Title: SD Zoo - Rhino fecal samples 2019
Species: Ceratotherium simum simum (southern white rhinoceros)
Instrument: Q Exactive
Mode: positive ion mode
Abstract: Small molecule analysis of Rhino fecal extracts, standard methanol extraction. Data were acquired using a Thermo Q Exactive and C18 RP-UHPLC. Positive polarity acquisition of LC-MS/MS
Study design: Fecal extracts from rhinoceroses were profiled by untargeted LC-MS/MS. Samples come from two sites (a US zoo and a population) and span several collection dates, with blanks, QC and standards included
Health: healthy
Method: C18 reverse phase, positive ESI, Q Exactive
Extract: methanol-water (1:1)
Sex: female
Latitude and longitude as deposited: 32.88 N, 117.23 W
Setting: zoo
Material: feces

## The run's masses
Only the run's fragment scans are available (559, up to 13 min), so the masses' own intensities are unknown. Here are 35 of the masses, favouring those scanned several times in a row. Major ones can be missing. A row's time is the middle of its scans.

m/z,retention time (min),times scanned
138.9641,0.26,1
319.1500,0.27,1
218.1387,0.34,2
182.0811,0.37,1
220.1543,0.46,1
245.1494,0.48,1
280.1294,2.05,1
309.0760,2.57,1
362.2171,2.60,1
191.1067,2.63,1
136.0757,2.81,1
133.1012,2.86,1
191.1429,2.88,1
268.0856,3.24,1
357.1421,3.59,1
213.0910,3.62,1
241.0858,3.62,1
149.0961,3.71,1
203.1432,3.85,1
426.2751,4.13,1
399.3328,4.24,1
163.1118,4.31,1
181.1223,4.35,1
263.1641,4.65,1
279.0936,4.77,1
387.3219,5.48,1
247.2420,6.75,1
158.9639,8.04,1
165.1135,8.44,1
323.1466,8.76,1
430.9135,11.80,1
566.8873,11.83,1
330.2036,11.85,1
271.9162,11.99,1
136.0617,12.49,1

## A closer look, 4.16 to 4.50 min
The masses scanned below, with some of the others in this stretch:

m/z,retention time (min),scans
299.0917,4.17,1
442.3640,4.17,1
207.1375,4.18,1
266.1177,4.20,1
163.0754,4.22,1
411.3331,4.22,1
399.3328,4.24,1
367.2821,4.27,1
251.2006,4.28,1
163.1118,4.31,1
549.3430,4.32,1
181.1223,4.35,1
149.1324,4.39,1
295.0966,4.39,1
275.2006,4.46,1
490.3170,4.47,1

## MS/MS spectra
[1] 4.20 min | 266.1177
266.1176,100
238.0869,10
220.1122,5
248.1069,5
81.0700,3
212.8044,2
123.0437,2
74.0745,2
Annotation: Composition C17H16NO2+; not identified further. Estimated probability 0.99.
Peaks:
266.1176 C17H16NO2+ precursor
248.1069 C17H14NO+ loss of H2O
238.0869 C15H12NO2+ loss of C2H4
220.1122 C16H14N+ loss of CH2O2
123.0437 C7H7O2+
81.0700 C6H9+

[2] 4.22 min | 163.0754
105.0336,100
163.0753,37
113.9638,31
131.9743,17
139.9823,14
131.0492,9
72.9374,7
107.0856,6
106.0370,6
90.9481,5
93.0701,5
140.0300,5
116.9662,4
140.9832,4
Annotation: Composition C10H11O2+; not identified further. Estimated probability 0.94.
Structure candidates, most likely first:
3-hydroxypropyl benzoate, O=C(OCCCO)c1ccccc1 as [M+H-H2O]+: 0.05
Benzoylacetone, CC(=O)CC(=O)c1ccccc1 as [M+H]+: 0.05
Allyl benzoate, C=CCOC(=O)c1ccccc1 as [M+H]+: 0.04
not listed: 0.86
Peaks:
163.0753 C10H11O2+ precursor
131.0492 C9H7O+ loss of CH4O
107.0856 C8H11+ loss of C2O2
105.0336 C7H5O+ loss of C3H6O
93.0701 C7H9+ loss of C3H2O2

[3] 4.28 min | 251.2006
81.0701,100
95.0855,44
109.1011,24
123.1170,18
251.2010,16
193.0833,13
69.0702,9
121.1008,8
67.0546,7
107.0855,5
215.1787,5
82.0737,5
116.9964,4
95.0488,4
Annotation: Composition C16H27O2+; not identified further. Estimated probability 1.00.
Peaks:
251.2010 C16H27O2+ precursor
215.1787 C16H23+ loss of 2 H2O
123.1170 C9H15+
121.1008 C9H13+
109.1011 C8H13+
107.0855 C8H11+
95.0855 C7H11+
95.0488 C6H7O+
81.0701 C6H9+
69.0702 C5H9+
67.0546 C5H7+

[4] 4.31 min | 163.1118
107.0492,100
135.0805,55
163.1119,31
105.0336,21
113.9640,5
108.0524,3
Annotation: Composition C11H15O+; not identified further. Estimated probability 1.00.
Structure candidates for C11H16O2 [M+H-H2O]+, most likely first:
1-(4-ethoxyphenyl)propan-1-ol, CCOc1ccc(C(O)CC)cc1: 0.18
not listed: 0.82
Peaks:
163.1119 C11H15O+ precursor
135.0805 C9H11O+ loss of C2H4
107.0492 C7H7O+ loss of C4H8
105.0336 C7H5O+ loss of C4H10

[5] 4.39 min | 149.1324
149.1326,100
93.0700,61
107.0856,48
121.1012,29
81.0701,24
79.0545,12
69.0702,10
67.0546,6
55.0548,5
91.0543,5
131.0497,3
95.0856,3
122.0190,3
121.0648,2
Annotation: Composition C11H17+; not identified further. Estimated probability 1.00.
Peaks:
149.1326 C11H17+ precursor
121.1012 C9H13+ loss of C2H4
107.0856 C8H11+ loss of C3H6
95.0856 C7H11+ loss of C4H6
93.0700 C7H9+ loss of C4H8
91.0543 C7H7+ loss of C4H10
81.0701 C6H9+ loss of C5H8
79.0545 C6H7+ loss of C5H10
69.0702 C5H9+ loss of C6H8
67.0546 C5H7+ loss of C6H10
55.0548 C4H7+ loss of C7H10

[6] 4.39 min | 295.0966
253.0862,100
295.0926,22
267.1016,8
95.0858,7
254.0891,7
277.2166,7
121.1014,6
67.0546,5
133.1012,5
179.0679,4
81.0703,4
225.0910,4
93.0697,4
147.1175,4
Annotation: Composition C18H15O4+; not identified further. Estimated probability 0.96.
Peaks:
267.1016 C17H15O3+ loss of CO
253.0862 C16H13O3+ loss of C2H2O
225.0910 C15H13O2+ loss of C3H2O2
81.0703 C6H9+
67.0546 C5H7+

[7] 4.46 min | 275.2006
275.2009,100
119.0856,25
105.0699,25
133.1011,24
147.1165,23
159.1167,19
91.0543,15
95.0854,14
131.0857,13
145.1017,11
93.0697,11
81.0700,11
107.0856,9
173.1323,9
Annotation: Composition C18H27O2+; not identified further. Estimated probability 1.00. Likely class: Fatty Acyls.
Peaks:
275.2009 C18H27O2+ precursor
173.1323 C13H17+
159.1167 C12H15+
147.1165 C11H15+
145.1017 C11H13+
133.1011 C10H13+
131.0857 C10H11+
119.0856 C9H11+
107.0856 C8H11+
105.0699 C8H9+
95.0854 C7H11+
93.0697 C7H9+
91.0543 C7H7+
81.0700 C6H9+

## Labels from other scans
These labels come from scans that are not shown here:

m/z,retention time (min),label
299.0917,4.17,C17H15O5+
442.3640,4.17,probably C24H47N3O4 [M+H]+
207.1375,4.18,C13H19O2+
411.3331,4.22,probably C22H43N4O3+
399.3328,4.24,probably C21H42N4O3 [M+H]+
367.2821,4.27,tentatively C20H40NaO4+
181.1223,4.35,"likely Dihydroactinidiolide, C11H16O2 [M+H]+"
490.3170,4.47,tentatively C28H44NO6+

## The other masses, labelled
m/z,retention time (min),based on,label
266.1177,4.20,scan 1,C17H16NO2+
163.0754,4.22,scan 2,C10H11O2+
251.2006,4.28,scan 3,C16H27O2+
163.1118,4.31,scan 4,C11H15O+
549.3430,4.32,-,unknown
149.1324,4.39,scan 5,C11H17+
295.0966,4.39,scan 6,C18H15O4+
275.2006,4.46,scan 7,C18H27O2+